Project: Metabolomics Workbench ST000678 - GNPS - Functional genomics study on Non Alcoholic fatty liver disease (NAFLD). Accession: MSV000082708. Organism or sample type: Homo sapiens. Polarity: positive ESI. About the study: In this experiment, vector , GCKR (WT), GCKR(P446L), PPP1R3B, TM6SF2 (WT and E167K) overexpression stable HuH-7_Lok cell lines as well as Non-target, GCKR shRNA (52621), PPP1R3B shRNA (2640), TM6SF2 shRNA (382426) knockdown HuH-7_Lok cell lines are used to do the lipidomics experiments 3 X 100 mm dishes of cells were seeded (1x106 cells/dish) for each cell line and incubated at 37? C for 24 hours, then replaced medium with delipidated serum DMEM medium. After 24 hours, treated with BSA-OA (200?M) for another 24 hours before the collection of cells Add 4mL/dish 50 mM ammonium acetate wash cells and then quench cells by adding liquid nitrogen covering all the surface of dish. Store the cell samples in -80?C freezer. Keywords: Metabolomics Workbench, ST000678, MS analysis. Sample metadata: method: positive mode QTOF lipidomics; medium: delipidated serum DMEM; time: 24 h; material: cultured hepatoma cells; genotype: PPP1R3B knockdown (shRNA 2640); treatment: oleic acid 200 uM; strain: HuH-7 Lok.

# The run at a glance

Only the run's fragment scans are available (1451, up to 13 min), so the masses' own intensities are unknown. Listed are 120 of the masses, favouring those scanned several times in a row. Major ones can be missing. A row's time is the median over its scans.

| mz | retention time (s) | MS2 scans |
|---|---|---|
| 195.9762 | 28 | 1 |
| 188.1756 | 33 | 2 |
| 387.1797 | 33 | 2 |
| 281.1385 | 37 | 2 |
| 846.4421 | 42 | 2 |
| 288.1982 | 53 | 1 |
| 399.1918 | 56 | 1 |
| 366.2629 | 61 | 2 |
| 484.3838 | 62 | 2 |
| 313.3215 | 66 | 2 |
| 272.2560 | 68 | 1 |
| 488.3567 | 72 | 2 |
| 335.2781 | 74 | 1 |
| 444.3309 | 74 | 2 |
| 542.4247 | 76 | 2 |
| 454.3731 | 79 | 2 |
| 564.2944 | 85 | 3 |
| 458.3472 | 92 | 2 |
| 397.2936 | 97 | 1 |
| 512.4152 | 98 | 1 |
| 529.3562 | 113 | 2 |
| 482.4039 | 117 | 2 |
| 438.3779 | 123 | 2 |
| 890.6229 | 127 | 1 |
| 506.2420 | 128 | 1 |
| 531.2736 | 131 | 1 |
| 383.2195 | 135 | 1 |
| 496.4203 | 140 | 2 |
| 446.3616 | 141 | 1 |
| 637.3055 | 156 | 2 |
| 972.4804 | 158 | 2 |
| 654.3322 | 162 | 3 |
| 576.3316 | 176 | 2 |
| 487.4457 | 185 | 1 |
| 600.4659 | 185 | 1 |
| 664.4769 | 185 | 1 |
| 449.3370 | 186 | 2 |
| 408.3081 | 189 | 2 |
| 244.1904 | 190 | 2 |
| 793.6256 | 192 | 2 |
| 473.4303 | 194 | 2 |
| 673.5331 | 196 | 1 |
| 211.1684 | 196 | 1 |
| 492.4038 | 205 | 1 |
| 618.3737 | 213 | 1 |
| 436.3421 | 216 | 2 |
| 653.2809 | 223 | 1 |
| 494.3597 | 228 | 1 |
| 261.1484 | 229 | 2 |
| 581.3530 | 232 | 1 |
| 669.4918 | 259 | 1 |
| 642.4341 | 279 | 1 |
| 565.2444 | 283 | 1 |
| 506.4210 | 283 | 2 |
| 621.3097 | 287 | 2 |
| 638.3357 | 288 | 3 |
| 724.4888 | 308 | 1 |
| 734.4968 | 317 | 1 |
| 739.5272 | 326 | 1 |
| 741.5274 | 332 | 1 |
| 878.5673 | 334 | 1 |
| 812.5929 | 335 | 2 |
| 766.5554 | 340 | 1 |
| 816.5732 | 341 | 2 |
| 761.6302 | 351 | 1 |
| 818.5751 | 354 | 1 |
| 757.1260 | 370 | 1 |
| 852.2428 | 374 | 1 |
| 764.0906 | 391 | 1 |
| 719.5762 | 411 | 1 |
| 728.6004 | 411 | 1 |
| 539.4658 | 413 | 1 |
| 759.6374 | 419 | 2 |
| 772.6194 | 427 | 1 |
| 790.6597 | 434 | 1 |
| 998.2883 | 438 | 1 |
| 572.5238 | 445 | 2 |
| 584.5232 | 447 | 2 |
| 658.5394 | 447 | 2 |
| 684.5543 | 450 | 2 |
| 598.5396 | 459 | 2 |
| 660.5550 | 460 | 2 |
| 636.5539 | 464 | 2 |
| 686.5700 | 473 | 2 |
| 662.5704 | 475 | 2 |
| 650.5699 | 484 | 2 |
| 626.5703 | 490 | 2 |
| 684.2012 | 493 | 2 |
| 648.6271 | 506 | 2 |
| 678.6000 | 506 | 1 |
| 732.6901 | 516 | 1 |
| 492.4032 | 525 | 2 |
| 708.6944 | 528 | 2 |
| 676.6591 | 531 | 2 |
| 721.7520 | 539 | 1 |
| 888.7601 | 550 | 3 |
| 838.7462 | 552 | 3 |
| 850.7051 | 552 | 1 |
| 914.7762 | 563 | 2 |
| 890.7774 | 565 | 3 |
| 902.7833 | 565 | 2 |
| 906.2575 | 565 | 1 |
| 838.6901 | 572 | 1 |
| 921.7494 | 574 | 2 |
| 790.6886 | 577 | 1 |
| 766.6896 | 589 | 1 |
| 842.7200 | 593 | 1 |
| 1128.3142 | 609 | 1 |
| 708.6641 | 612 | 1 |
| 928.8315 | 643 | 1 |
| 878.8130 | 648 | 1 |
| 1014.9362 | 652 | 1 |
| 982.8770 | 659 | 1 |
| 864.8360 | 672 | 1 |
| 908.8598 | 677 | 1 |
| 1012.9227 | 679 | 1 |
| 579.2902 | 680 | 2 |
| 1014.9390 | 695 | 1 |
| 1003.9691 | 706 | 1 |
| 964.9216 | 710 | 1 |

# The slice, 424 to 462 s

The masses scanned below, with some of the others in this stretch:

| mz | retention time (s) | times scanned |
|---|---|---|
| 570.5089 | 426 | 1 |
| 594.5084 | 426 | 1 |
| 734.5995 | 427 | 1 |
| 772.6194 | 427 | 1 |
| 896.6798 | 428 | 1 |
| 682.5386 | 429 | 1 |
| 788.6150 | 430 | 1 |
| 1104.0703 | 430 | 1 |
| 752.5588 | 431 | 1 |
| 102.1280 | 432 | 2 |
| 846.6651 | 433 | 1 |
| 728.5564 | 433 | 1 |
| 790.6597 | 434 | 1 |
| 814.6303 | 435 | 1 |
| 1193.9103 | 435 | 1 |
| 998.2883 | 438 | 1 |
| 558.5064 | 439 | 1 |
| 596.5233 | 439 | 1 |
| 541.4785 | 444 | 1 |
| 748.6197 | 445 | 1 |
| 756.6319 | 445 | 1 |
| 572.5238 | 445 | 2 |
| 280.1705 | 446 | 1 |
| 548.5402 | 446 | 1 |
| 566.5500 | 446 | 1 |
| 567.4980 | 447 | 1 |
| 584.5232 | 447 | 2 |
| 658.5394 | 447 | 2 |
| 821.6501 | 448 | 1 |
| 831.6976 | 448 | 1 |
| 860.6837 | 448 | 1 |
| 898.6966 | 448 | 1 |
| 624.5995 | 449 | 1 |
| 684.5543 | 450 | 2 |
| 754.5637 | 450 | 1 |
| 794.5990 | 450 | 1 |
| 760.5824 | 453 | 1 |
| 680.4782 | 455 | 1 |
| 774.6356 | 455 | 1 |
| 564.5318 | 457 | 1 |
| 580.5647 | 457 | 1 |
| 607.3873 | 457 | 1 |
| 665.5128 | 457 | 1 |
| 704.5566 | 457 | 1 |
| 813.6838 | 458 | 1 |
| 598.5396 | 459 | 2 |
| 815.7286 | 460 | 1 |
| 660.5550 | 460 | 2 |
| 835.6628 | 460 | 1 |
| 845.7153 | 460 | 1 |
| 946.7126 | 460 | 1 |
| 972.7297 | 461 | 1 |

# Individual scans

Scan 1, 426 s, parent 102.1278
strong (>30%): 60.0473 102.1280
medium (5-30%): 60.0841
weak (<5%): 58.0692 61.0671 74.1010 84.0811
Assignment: Tentative composition C6H16N+.

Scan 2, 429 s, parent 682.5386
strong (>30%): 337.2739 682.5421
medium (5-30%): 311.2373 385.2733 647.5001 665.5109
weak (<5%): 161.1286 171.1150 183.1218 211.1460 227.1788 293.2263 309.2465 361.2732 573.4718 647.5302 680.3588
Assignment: The fragments point to diacylglycerol: DG 18:2_22:6, C43H68O5, [M+NH4]+.
Assigned peaks:
  m/z 682.5421 C43H72NO5+ precursor
  m/z 665.5109 C43H69O5+
  m/z 647.5001 C43H67O4+
  m/z 385.2733 C25H37O3+
  m/z 361.2732 C23H37O3+
  m/z 337.2739 C21H37O3+
  m/z 311.2373 C22H31O+
  m/z 293.2263 C22H29+

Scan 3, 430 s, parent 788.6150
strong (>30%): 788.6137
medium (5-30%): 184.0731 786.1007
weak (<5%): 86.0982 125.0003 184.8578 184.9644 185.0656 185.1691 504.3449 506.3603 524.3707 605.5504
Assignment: Lipid: PC 36:1 (C44H86NO8P, [M+H]+).
Assigned peaks:
  m/z 788.6137 C44H87NO8P+ precursor
  m/z 605.5504 C39H73O4+
  m/z 524.3707 C26H55NO7P+
  m/z 504.3449 C26H51NO6P+
  m/z 184.0731 C5H15NO4P+
  m/z 125.0003 C2H6O4P+

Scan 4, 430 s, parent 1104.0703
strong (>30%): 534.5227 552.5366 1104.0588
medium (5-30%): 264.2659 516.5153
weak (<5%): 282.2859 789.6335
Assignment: Tentative composition C70H139N2O6+. Some main peaks are unassigned, so the spectrum may be mixed.

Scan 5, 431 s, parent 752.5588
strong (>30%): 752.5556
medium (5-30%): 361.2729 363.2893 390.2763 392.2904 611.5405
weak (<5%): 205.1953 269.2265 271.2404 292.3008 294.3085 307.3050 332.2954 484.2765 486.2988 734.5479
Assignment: C43H79NO7P+; most likely C43H78NO7P as [M+H]+. No structure assigned. Estimated probability 0.97.
Assigned peaks:
  m/z 752.5556 C43H79NO7P+ precursor
  m/z 734.5479 C43H77NO6P+
  m/z 611.5405 C41H71O3+
  m/z 486.2988 C25H45NO6P+
  m/z 392.2904 C20H43NO4P+
  m/z 390.2763 C20H41NO4P+
  m/z 363.2893 C23H39O3+
  m/z 361.2729 C23H37O3+
  m/z 292.3008 C20H38N+
  m/z 271.2404 C20H31+
  m/z 205.1953 C15H25+

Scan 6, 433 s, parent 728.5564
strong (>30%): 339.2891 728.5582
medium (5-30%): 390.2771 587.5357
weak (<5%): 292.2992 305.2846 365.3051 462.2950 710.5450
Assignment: A weak lead: PE O-36:3, C41H78NO7P, [M+H]+. Estimated probability 0.56.
Assigned peaks:
  m/z 728.5582 C41H79NO7P+ precursor
  m/z 462.2950 C23H45NO6P+
  m/z 339.2891 C21H39O3+

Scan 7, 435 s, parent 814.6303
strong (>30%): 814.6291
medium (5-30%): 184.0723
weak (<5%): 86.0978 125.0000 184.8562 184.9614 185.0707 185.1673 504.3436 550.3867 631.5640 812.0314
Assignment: Level 3: PC 38:2 | C46H88NO8P | [M+H]+.
Assigned peaks:
  m/z 814.6291 C46H89NO8P+ precursor
  m/z 550.3867 C28H57NO7P+
  m/z 184.0723 C5H15NO4P+
  m/z 125.0000 C2H6O4P+

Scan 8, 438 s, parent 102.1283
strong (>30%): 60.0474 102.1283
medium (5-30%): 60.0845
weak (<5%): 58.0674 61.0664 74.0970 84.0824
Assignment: Tentative composition C6H16N+.

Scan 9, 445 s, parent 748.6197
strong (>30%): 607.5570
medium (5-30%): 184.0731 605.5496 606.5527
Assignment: C42H87NO7P+; most likely C42H86NO7P as [M+H]+. No structure assigned. Estimated probability 0.95. Likely class: Glycerophospholipids.
Assigned peaks:
  m/z 605.5496 C39H73O4+
  m/z 184.0731 C5H15NO4P+

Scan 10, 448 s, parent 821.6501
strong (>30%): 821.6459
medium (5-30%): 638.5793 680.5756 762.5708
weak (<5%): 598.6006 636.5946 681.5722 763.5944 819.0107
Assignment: The ion is C46H91N2NaO6P+.

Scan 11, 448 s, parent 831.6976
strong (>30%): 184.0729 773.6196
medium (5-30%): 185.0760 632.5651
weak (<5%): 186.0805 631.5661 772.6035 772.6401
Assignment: Tentative composition C47H96N2O7P+. Estimated probability 0.65.
Assigned peaks:
  m/z 773.6196 C43H86N2O7P+
  m/z 184.0729 C5H15NO4P+

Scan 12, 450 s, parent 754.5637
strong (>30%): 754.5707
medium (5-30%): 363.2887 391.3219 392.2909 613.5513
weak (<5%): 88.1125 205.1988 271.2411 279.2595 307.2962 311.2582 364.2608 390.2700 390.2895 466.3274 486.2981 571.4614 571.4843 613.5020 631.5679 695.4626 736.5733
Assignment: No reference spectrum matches. Formula candidates: C46H76NO7+ 0.09.

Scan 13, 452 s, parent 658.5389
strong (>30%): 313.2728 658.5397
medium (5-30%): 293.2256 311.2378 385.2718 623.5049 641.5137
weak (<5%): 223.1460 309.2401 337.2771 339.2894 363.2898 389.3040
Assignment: Tentative composition C41H72NO5+.
Assigned peaks:
  m/z 658.5397 C41H72NO5+ precursor
  m/z 641.5137 C41H69O5+
  m/z 623.5049 C41H67O4+
  m/z 385.2718 C25H37O3+
  m/z 313.2728 C19H37O3+
  m/z 311.2378 C22H31O+
  m/z 293.2256 C22H29+

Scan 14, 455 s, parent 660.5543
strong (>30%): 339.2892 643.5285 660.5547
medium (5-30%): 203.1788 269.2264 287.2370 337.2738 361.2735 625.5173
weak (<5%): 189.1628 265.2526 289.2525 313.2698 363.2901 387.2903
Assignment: DG 18:1_20:4, C41H70O5, [M+NH4]+; diacylglycerol by its class-specific fragments.
Assigned peaks:
  m/z 660.5547 C41H74NO5+ precursor
  m/z 643.5285 C41H71O5+
  m/z 625.5173 C41H69O4+
  m/z 363.2901 C23H39O3+
  m/z 361.2735 C23H37O3+
  m/z 339.2892 C21H39O3+
  m/z 337.2738 C21H37O3+
  m/z 287.2370 C20H31O+
  m/z 269.2264 C20H29+
  m/z 203.1788 C15H23+

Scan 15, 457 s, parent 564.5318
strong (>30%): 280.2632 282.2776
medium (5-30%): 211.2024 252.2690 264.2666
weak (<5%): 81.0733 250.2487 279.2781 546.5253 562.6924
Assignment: C36H70NO3+; most likely C36H69NO3 as [M+H]+. No structure assigned. Estimated probability 0.85. Likely class: Sphingolipids.
Assigned peaks:
  m/z 282.2776 C18H36NO+
  m/z 280.2632 C18H34NO+
  m/z 252.2690 C17H34N+

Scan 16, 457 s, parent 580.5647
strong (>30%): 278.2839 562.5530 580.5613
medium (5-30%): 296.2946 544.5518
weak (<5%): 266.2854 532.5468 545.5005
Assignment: A weak lead: Cer 37:1;O2, C37H73NO3, [M+H]+. Estimated probability 0.57.
Assigned peaks:
  m/z 580.5613 C37H74NO3+ precursor
  m/z 562.5530 C37H72NO2+
  m/z 296.2946 C19H38NO+
  m/z 278.2839 C19H36N+
  m/z 266.2854 C18H36N+

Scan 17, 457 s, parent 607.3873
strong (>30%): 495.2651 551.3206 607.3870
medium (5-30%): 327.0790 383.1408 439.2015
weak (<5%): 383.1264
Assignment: C38H56O4P+; most likely C38H55O4P as [M+H]+. No structure assigned. Estimated probability 0.86.
Candidates for C38H55O4P [M+H]+, with the chance of each:
  CC(C)(C)c1ccc(OP(=O)(Oc2ccc(C(C)(C)C)cc2C(C)(C)C)Oc2ccc(C(C)(C)C)cc2C(C)(C)C)cc1 (in silico): 16%
  (2-tert-butylphenyl) bis(2,4-ditert-butylphenyl) phosphate, CC(C)(C)c1ccc(OP(=O)(Oc2ccccc2C(C)(C)C)Oc2ccc(C(C)(C)C)cc2C(C)(C)C)c(C(C)(C)C)c1: 4%
  none of these: 80%
Assigned peaks:
  m/z 607.3870 C38H56O4P+ precursor
  m/z 495.2651 C30H40O4P+
  m/z 439.2015 C26H32O4P+
  m/z 383.1408 C22H24O4P+

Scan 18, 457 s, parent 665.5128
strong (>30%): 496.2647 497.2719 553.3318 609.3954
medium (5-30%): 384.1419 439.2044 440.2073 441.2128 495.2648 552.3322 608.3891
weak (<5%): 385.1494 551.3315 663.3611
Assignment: Appears at about the same time as scan 14, and the two masses fit one molecule, C41H70O5, as [M+NH4]+ there and [M+Na]+ here. The ion is then C41H70NaO5+.

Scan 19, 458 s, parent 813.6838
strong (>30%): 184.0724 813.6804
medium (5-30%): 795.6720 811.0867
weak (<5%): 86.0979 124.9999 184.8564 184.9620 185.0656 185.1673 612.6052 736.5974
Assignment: [M+H]+ of SM 42:2;O2, C47H93N2O6P (rule-based lipid annotation).
Assigned peaks:
  m/z 813.6804 C47H94N2O6P+ precursor
  m/z 795.6720 C47H92N2O5P+
  m/z 184.0724 C5H15NO4P+
  m/z 124.9999 C2H6O4P+

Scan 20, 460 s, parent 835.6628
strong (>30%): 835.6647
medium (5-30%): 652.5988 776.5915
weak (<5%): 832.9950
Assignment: Comes out with scan 19, and the two masses fit one molecule, C47H93N2O6P, as [M+H]+ there and [M+Na]+ here. Probably SM 42:2;O2, C47H93N2O6P, as [M+Na]+. Estimated probability 0.81.
Assigned peaks:
  m/z 835.6647 C47H93N2NaO6P+ precursor
  m/z 776.5915 C44H84NNaO6P+

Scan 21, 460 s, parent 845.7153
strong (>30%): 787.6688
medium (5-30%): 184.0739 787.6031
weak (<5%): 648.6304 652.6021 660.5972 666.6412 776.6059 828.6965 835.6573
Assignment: Probably HexCer 42:1;O3, C48H93NO9, as [M+NH4]+. This scan alone may not settle the call. Estimated probability 0.85.
Assigned peaks:
  m/z 787.6688 C46H91O9+

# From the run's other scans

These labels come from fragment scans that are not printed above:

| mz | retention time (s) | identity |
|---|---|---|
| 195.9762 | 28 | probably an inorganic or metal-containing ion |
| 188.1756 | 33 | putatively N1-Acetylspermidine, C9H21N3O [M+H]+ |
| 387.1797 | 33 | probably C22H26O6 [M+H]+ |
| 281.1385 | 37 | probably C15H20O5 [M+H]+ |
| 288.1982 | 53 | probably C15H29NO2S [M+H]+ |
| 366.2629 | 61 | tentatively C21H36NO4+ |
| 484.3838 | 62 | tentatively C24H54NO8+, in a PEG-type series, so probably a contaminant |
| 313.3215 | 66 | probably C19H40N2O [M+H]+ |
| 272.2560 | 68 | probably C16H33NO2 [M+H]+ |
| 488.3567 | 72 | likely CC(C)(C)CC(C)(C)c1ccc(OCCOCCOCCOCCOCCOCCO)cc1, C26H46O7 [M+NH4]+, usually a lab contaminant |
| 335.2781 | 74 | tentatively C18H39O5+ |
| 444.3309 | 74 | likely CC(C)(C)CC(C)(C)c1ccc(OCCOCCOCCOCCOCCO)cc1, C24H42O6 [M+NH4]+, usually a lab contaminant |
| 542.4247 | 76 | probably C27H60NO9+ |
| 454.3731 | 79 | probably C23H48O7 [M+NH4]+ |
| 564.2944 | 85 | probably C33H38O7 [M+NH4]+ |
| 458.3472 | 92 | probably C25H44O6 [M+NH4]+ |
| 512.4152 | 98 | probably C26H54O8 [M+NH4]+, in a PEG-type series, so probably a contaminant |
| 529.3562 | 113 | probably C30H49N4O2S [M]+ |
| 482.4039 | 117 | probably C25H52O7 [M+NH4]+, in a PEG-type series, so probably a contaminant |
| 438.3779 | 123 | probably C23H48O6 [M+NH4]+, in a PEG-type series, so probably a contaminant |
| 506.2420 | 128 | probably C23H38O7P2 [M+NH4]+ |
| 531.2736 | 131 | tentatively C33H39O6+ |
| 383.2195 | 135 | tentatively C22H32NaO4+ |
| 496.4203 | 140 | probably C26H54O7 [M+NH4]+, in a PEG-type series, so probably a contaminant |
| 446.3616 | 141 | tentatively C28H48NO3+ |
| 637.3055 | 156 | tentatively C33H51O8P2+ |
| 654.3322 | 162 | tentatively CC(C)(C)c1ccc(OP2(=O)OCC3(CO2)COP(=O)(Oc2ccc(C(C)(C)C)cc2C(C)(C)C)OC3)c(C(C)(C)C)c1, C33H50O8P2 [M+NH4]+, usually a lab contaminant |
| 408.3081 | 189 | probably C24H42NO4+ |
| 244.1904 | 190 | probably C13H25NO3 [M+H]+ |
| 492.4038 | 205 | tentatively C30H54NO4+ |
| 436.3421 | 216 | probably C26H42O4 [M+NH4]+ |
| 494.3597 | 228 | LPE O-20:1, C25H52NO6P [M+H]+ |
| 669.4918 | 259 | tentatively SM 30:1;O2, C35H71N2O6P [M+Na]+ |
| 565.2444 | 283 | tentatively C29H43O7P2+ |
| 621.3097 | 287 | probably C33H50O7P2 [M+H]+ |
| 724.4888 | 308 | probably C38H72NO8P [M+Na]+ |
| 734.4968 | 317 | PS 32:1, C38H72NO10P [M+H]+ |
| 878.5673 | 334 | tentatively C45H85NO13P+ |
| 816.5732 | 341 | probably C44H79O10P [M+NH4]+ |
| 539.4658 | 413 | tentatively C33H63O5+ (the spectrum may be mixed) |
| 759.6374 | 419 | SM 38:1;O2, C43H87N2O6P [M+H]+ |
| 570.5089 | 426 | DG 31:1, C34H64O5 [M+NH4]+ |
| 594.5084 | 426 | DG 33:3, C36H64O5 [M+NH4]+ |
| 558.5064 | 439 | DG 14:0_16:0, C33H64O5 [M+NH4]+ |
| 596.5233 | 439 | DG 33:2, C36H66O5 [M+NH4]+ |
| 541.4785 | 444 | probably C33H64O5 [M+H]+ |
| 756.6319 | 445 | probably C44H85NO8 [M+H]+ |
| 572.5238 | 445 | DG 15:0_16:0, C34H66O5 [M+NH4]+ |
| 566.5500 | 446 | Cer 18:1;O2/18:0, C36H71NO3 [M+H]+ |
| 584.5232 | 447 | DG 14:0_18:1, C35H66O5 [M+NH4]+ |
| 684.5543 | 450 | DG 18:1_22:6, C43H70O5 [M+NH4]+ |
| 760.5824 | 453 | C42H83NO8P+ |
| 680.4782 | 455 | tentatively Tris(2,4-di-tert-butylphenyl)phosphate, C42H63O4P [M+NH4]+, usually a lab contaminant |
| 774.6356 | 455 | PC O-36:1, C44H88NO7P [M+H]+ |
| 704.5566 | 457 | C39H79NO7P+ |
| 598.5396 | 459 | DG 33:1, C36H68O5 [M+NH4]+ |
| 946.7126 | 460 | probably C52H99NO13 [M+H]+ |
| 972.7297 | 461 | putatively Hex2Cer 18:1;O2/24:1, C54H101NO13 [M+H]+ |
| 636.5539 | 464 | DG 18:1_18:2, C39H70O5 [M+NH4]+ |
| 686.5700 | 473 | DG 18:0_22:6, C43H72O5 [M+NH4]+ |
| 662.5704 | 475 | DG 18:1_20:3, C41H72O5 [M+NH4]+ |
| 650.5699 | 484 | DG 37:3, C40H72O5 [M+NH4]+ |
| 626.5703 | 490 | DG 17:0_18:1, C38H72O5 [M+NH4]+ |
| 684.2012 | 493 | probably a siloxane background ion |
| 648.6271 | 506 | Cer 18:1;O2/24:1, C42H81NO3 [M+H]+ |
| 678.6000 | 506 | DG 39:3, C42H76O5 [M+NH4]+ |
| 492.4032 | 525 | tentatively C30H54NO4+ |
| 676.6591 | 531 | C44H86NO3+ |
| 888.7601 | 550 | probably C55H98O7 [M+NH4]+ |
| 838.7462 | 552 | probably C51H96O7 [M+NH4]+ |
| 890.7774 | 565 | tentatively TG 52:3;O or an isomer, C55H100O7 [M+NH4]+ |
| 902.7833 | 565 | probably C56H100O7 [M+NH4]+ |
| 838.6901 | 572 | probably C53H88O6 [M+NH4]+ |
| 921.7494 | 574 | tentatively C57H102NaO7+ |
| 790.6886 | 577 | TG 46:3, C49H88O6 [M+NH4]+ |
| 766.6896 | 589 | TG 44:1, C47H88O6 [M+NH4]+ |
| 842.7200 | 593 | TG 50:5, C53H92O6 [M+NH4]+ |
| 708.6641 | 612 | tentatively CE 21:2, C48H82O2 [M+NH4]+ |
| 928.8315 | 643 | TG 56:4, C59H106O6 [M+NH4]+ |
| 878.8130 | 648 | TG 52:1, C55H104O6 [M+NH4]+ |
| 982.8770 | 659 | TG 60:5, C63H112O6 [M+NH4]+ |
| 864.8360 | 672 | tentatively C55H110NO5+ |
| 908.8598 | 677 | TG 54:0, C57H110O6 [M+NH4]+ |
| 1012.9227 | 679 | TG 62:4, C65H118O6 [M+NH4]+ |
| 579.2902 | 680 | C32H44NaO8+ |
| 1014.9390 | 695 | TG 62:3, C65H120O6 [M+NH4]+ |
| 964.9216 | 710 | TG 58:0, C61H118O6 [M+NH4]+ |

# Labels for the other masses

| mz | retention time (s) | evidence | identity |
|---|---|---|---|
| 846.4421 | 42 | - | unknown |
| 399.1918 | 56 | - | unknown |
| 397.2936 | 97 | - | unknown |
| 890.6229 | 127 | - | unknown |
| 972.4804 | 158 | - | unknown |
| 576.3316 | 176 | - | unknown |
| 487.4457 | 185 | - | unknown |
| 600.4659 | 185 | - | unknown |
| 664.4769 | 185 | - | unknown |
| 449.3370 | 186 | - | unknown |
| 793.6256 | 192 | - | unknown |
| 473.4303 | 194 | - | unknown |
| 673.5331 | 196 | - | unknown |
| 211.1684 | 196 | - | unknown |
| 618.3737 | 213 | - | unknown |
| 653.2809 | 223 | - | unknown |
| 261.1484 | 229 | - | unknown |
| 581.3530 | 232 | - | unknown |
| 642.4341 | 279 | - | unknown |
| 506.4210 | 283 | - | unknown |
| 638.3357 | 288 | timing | probably [M+NH4]+ of the molecule that gives 621.3097 (C33H50O7P2) |
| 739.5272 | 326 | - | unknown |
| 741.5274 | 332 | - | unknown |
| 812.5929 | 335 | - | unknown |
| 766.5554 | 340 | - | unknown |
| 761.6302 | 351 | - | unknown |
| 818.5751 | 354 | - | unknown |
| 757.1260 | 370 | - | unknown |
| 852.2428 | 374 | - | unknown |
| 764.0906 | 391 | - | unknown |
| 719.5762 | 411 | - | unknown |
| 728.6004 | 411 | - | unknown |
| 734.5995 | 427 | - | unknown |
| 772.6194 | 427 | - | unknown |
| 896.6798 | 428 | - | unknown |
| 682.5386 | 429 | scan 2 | DG 18:2_22:6, C43H68O5 [M+NH4]+ |
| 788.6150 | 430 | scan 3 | PC 36:1, C44H86NO8P [M+H]+ |
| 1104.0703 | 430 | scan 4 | tentatively C70H139N2O6+ (the spectrum may be mixed) |
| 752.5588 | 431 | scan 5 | probably C43H78NO7P [M+H]+ |
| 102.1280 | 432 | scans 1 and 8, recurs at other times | tentatively C6H16N+ (perhaps background, or a peak's tail) |
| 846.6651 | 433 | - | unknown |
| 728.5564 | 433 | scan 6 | tentatively PE O-36:3, C41H78NO7P [M+H]+ |
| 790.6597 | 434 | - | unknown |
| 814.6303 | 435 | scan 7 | PC 38:2, C46H88NO8P [M+H]+ |
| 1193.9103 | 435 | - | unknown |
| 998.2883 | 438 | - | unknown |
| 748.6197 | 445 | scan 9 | probably C42H86NO7P [M+H]+ |
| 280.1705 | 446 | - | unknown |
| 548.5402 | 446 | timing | probably [M+H-H2O]+ of the molecule that gives 566.5500 (Cer 18:1;O2/18:0) |
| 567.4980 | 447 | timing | probably [M+H]+ of the molecule that gives 584.5232 (DG 14:0_18:1) |
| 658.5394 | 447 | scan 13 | tentatively C41H72NO5+ |
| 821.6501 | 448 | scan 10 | probably C46H91N2NaO6P+ |
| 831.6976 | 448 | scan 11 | tentatively C47H96N2O7P+ |
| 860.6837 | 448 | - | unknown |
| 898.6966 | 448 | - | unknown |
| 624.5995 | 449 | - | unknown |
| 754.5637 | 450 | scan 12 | unknown |
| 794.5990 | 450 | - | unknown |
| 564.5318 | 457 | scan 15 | probably C36H69NO3 [M+H]+ |
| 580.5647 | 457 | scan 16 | tentatively Cer 37:1;O2, C37H73NO3 [M+H]+ |
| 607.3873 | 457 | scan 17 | probably C38H55O4P [M+H]+ |
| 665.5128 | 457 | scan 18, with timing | probably [M+Na]+ of the molecule that gives 660.5550 (DG 18:1_20:4) |
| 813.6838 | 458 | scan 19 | SM 42:2;O2, C47H93N2O6P [M+H]+ |
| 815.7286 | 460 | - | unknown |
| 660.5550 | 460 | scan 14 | DG 18:1_20:4, C41H70O5 [M+NH4]+ |
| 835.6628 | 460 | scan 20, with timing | probably [M+Na]+ of the molecule that gives 813.6838 (SM 42:2;O2) |
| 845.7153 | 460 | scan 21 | likely HexCer 42:1;O3, C48H93NO9 [M+NH4]+ |
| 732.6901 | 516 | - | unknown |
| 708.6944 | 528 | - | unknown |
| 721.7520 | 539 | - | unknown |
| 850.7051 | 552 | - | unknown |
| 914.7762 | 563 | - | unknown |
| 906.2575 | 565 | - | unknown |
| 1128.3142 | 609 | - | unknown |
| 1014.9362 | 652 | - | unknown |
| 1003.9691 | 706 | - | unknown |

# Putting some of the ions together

- At 287 s, 2 masses probably come from one molecule, C33H50O7P2: 621.3097 [M+H]+ and 638.3357 [M+NH4]+.
- At 446 s, 2 masses probably come from one molecule, Cer 18:1;O2/18:0 (C36H71NO3): 566.5500 [M+H]+ and 548.5402 [M+H-H2O]+.
- At 447 s, 2 masses probably come from one molecule, DG 14:0_18:1 (C35H66O5): 584.5232 [M+NH4]+ and 567.4980 [M+H]+.
- At 458 s, 2 masses probably come from one molecule, SM 42:2;O2 (C47H93N2O6P): 813.6838 [M+H]+ and 835.6628 [M+Na]+.
- At 460 s, 2 masses probably come from one molecule, DG 18:1_20:4 (C41H70O5): 660.5550 [M+NH4]+ and 665.5128 [M+Na]+.